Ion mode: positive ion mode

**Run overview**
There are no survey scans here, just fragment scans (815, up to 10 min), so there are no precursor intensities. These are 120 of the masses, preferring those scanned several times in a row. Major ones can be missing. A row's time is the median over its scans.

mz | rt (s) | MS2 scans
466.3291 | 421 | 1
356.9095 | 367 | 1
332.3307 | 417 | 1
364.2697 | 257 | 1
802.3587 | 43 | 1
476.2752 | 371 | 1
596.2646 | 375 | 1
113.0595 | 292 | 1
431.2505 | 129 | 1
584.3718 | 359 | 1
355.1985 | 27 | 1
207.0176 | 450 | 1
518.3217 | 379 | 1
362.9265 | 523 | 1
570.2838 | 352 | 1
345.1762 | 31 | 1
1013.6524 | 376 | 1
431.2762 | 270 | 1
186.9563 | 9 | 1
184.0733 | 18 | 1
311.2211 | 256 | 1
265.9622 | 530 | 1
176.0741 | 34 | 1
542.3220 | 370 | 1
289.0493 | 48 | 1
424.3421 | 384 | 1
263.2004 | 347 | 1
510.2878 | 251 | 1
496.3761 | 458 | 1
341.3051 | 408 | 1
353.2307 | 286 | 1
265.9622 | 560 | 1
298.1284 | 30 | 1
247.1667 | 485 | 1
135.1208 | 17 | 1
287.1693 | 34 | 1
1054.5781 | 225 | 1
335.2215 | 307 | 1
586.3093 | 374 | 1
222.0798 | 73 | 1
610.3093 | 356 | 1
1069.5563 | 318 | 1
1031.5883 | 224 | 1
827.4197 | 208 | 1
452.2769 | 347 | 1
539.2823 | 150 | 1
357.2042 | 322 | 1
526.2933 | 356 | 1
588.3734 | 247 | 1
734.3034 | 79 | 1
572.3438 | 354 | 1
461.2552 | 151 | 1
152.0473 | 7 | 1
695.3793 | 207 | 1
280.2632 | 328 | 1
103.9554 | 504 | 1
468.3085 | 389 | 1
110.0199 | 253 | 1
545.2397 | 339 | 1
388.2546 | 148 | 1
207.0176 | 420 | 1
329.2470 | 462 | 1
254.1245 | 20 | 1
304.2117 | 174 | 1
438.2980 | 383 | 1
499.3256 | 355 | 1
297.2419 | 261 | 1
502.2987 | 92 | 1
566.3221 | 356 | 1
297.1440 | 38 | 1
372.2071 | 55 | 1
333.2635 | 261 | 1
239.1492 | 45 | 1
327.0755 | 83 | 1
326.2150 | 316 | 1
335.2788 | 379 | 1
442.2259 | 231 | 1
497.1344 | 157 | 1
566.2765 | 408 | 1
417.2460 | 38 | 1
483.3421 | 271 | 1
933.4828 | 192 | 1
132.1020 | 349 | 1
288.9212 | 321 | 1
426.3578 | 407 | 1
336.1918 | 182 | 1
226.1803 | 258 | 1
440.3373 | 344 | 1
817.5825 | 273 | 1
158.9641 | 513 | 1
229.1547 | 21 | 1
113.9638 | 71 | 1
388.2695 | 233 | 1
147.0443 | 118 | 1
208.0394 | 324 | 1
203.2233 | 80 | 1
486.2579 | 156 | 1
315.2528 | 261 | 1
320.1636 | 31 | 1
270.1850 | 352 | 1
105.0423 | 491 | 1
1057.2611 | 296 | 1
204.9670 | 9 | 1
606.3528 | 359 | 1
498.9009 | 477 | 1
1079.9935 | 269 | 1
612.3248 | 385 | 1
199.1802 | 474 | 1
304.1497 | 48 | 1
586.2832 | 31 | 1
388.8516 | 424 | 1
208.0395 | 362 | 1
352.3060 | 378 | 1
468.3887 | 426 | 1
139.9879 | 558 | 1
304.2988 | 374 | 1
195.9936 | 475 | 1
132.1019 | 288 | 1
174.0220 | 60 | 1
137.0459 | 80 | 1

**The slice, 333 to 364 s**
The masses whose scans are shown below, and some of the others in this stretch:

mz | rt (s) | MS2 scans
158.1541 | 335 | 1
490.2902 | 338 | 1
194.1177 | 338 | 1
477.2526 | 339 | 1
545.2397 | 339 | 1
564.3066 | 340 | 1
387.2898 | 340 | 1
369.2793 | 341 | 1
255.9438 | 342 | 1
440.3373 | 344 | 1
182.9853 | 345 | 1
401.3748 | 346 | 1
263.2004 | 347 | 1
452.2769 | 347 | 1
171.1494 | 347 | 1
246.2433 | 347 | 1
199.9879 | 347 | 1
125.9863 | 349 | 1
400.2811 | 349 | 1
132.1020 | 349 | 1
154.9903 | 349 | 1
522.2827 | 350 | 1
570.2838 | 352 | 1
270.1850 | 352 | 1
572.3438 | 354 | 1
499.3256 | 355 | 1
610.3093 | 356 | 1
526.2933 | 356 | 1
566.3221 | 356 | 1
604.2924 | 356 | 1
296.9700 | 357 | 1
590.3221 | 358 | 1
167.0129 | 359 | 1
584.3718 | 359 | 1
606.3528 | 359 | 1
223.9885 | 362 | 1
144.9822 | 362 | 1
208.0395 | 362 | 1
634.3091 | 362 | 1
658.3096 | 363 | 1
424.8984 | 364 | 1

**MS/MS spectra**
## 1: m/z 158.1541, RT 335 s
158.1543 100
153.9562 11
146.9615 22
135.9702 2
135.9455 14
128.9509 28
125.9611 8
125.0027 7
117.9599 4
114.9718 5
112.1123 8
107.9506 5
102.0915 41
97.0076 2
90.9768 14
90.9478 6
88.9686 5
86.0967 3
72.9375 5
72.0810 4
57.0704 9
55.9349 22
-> Ion C9H20NO+, likely [M+H]+ of C9H19NO; structure open.

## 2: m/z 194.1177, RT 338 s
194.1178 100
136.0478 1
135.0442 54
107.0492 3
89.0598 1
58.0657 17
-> [M]+ of C11H16NO2; best candidate, uncertain: (4-carboxyphenyl)methyl-trimethylazanium, C[N+](C)(C)Cc1ccc(C(=O)O)cc1. Confidence 0.58.
Structure candidates for C11H16NO2 [M]+, most likely first: (4-carboxyphenyl)methyl-trimethylazanium, C[N+](C)(C)Cc1ccc(C(=O)O)cc1, p=58%; (3-carboxyphenyl)methyl-trimethylazanium, C[N+](C)(C)Cc1cccc(C(=O)O)c1, p=6%; something else, p=36%
Peak formulas, by exact mass: 194.1178 C11H16NO2+ precursor; 135.0442 C8H7O2+ (loss of C3H9N); 107.0492 C7H7O+ (loss of C4H9NO); 58.0657 C3H8N+ (loss of C8H8O2)

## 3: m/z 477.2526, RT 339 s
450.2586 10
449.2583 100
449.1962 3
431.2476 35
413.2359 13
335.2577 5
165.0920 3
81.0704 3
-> Neutral losses: CO to 449.2583, CH2O2 to 431.2476, CH2O2 + H2O to 413.2359.

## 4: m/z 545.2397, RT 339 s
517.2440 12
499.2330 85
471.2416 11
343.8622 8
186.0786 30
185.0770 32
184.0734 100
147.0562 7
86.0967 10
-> Neutral losses: CO to 517.2440. Fragments with one fitting formula: 86.0967 C5H12N+. Tentative formulas, best first: C30H33N4O6+, score 0.25.

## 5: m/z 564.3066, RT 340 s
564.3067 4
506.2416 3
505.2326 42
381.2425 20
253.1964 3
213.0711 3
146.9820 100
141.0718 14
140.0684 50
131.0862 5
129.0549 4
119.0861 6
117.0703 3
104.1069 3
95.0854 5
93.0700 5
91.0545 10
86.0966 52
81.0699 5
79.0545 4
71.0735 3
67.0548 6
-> Likely the lipid LPC 20:5 (C28H48NO7P, [M+Na]+). Confidence 0.79.
Peak formulas, by exact mass: 564.3067 C28H48NNaO7P+ precursor; 505.2326 C25H39NaO7P+ (loss of C3H9N); 381.2425 C25H33O3+; 146.9820 C2H5NaO4P+; 140.0684 C5H11NNaO2+; 131.0862 C10H11+; 119.0861 C9H11+; 95.0854 C7H11+; 93.0700 C7H9+; 91.0545 C7H7+; 86.0966 C5H12N+; 81.0699 C6H9+; 67.0548 C5H7+

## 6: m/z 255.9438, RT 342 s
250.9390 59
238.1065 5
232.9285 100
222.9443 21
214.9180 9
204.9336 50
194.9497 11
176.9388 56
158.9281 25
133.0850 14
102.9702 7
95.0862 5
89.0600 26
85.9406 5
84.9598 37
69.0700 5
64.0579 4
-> Reads as inorganic or metal-containing ion. Confidence 0.80.

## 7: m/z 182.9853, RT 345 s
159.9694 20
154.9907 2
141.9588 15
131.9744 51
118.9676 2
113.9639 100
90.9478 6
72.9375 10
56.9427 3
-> Reads as inorganic or metal-containing ion. Confidence 0.80.

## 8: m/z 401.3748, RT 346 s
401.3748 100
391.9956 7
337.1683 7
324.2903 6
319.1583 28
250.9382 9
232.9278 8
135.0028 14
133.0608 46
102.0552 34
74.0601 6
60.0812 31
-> Tentative composition C23H49N2O3+. This scan alone may not settle the call. Confidence 0.72.
Peak formulas, by exact mass: 401.3748 C23H49N2O3+ precursor; 324.2903 C20H38NO2+; 133.0608 C4H9N2O3+; 102.0552 C4H8NO2+; 74.0601 C3H8NO+; 60.0812 C3H10N+

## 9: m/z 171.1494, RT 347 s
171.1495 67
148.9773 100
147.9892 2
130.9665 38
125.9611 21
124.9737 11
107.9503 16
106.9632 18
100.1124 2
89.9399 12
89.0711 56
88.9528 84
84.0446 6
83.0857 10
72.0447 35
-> Composition C9H19N2O+; not identified further. This scan alone may not settle the call. Much of the strong signal is not assigned to this ion.

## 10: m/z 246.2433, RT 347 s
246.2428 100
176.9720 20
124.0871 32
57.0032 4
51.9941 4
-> Tentative composition C14H32NO2+.

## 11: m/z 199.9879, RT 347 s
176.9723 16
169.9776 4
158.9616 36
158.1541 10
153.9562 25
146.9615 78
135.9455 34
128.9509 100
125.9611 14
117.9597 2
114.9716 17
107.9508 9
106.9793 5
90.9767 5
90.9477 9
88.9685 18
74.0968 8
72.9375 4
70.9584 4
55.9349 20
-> Reads as inorganic or metal-containing ion. Confidence 0.80.

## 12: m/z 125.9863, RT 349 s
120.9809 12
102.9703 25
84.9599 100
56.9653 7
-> Reads as calcium adduct ion (CaC3H4NO2+). Confidence 0.65.

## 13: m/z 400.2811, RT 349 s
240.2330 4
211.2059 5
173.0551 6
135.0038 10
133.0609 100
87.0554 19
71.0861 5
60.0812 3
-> Likely CCCCCCCCCCCCCC(=O)NCC(=O)NC(CC(N)=O)C(=O)O or a close isomer (C20H37N3O5, [M+H]+). Confidence 0.71.
Peak formulas, by exact mass: 240.2330 C15H30NO+ (loss of C5H8N2O4); 211.2059 C14H27O+ (loss of C6H11N3O4); 173.0551 C6H9N2O4+; 135.0038 C2H3N2O5+; 133.0609 C4H9N2O3+; 87.0554 C3H7N2O+; 71.0861 C5H11+

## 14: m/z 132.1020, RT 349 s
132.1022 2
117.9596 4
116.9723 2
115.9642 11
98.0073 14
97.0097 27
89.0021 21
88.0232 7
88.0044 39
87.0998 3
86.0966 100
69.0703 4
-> Ion C6H14NO2+, likely [M+H]+ of C6H13NO2; structure open. Much of the strong signal is not assigned to this ion.

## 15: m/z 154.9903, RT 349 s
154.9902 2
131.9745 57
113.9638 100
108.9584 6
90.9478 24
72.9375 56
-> Reads as inorganic or metal-containing ion. Confidence 0.80.

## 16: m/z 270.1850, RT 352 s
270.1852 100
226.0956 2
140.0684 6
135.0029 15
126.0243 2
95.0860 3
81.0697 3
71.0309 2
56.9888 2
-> Tentative composition C18H24NO+. Another ion of the same compound would help confirm this.

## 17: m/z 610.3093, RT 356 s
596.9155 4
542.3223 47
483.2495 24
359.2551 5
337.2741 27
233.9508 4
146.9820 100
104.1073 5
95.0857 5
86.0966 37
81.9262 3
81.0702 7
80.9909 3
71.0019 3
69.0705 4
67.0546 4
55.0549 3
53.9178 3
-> Fragments with one fitting formula: 86.0966 C5H12N+, 81.0702 C6H9+.

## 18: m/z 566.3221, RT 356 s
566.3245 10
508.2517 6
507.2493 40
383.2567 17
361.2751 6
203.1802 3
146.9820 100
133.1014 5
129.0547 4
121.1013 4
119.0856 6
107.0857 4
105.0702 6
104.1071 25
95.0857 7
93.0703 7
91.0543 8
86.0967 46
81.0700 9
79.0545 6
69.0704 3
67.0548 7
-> Ion C28H50NNaO7P+, likely [M+Na]+ of C28H50NO7P; structure open. Confidence 0.98. Likely class: Glycerophospholipids.
Peak formulas, by exact mass: 566.3245 C28H50NNaO7P+ precursor; 507.2493 C25H41NaO7P+ (loss of C3H9N); 361.2751 C23H37O3+; 146.9820 C2H5NaO4P+; 133.1014 C10H13+; 119.0856 C9H11+; 105.0702 C8H9+; 104.1071 C5H14NO+; 95.0857 C7H11+; 93.0703 C7H9+; 91.0543 C7H7+; 86.0967 C5H12N+; 81.0700 C6H9+; 79.0545 C6H7+; 67.0548 C5H7+

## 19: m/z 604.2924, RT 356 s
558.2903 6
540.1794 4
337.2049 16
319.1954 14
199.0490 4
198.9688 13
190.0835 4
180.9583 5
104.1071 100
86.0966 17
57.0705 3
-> Fragments with one fitting formula: 104.1071 C5H14NO+, 86.0966 C5H12N+.

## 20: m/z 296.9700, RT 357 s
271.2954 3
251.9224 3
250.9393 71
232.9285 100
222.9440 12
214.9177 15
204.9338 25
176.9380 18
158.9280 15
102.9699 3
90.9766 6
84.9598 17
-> Reads as inorganic or metal-containing ion. Confidence 0.80.

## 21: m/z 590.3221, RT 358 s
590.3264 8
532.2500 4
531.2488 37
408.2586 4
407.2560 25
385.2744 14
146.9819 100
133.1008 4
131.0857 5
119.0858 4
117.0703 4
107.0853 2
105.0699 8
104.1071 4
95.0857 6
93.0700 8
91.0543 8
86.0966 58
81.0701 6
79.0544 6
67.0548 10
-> A weak lead: LPC 22:6, C30H50NO7P, [M+Na]+. Confidence 0.60.
Peak formulas, by exact mass: 590.3264 C30H50NNaO7P+ precursor; 531.2488 C27H41NaO7P+ (loss of C3H9N); 385.2744 C25H37O3+; 146.9819 C2H5NaO4P+; 131.0857 C10H11+; 117.0703 C9H9+; 105.0699 C8H9+; 95.0857 C7H11+; 93.0700 C7H9+; 91.0543 C7H7+; 86.0966 C5H12N+; 81.0701 C6H9+; 79.0544 C6H7+; 67.0548 C5H7+

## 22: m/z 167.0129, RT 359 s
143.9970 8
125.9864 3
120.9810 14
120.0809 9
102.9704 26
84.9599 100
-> Reads as inorganic or metal-containing ion. Confidence 0.80.

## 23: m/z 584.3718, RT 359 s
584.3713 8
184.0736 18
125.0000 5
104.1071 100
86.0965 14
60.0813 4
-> Tentative composition C31H55NO7P+. Confidence 0.78.
Peak formulas, by exact mass: 584.3713 C31H55NO7P+ precursor; 184.0736 C5H15NO4P+; 125.0000 C2H6O4P+; 104.1071 C5H14NO+; 86.0965 C5H12N+

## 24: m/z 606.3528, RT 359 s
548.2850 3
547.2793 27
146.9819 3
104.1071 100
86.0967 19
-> A weak lead: LPC 23:5, C31H54NO7P, [M+Na]+. Confidence 0.53.
Peak formulas, by exact mass: 547.2793 C28H45NaO7P+ (loss of C3H9N); 104.1071 C5H14NO+; 86.0967 C5H12N+

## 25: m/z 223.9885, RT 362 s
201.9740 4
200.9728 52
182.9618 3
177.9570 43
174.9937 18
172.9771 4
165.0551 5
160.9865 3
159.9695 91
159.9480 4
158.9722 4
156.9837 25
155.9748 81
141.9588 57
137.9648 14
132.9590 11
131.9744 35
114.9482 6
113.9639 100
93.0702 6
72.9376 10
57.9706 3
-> Reads as inorganic or metal-containing ion. Confidence 0.80.

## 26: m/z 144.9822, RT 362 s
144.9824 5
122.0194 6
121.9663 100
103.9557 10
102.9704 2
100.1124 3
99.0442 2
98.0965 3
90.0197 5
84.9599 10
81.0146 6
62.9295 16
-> Reads as inorganic or metal-containing ion. Confidence 0.80.

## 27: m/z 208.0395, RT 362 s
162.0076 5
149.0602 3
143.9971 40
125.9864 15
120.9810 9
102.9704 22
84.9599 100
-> Reads as calcium adduct ion (CaC7H10N3O2+). Confidence 0.80.

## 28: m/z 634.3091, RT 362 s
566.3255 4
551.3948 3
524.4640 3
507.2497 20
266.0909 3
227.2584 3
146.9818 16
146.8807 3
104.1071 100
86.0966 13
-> Fragments with one fitting formula: 104.1071 C5H14NO+, 86.0966 C5H12N+.

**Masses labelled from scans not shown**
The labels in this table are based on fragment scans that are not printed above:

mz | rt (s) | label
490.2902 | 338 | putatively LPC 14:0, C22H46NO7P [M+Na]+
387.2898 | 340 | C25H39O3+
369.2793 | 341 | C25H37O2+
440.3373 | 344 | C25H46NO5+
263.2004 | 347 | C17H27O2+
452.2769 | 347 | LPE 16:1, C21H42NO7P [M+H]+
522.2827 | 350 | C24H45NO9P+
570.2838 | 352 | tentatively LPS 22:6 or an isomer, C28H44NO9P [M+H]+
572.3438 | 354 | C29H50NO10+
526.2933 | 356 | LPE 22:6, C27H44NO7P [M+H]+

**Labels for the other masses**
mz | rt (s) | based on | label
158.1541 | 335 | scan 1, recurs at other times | probably C9H19NO [M+H]+ (perhaps background, or a peak's tail)
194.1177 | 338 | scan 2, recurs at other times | tentatively (4-carboxyphenyl)methyl-trimethylazanium, C11H16NO2 [M]+, usually a lab contaminant (perhaps background, or a peak's tail)
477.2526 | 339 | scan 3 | not assigned
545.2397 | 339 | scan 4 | not assigned
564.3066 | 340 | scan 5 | likely LPC 20:5, C28H48NO7P [M+Na]+
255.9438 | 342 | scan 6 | probably an inorganic or metal-containing ion
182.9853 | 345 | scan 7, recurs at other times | probably an inorganic or metal-containing ion (perhaps background, or a peak's tail)
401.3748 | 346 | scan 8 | tentatively C23H49N2O3+
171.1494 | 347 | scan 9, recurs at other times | probably C9H19N2O+ (the spectrum may be mixed) (perhaps background, or a peak's tail)
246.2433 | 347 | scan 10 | tentatively C14H32NO2+
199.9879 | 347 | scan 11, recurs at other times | probably an inorganic or metal-containing ion (perhaps background, or a peak's tail)
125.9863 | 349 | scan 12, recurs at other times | probably a calcium adduct ion (perhaps background, or a peak's tail)
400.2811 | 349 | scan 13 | likely CCCCCCCCCCCCCC(=O)NCC(=O)NC(CC(N)=O)C(=O)O or an isomer, C20H37N3O5 [M+H]+
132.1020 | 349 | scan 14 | probably C6H13NO2 [M+H]+ (the spectrum may be mixed)
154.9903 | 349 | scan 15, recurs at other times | probably an inorganic or metal-containing ion (perhaps background, or a peak's tail)
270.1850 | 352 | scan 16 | tentatively C18H24NO+
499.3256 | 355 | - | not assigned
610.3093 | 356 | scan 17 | not assigned
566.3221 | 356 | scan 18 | probably C28H50NO7P [M+Na]+
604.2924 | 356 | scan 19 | not assigned
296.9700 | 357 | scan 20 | probably an inorganic or metal-containing ion
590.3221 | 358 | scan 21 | tentatively LPC 22:6, C30H50NO7P [M+Na]+
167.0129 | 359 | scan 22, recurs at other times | probably an inorganic or metal-containing ion (perhaps background, or a peak's tail)
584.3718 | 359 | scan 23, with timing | probably [M+H]+ of the molecule that gives 606.3528 (tentatively LPC 23:5)
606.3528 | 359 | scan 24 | tentatively LPC 23:5, C31H54NO7P [M+Na]+
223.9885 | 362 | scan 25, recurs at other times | probably an inorganic or metal-containing ion (perhaps background, or a peak's tail)
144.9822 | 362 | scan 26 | probably an inorganic or metal-containing ion
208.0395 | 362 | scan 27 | probably a calcium adduct ion
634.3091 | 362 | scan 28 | not assigned
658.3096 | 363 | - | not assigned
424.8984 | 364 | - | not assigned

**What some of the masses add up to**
- At 359 s, 2 masses probably come from one molecule, tentatively LPC 23:5 (C31H54NO7P): 606.3528 [M+Na]+ and 584.3718 [M+H]+.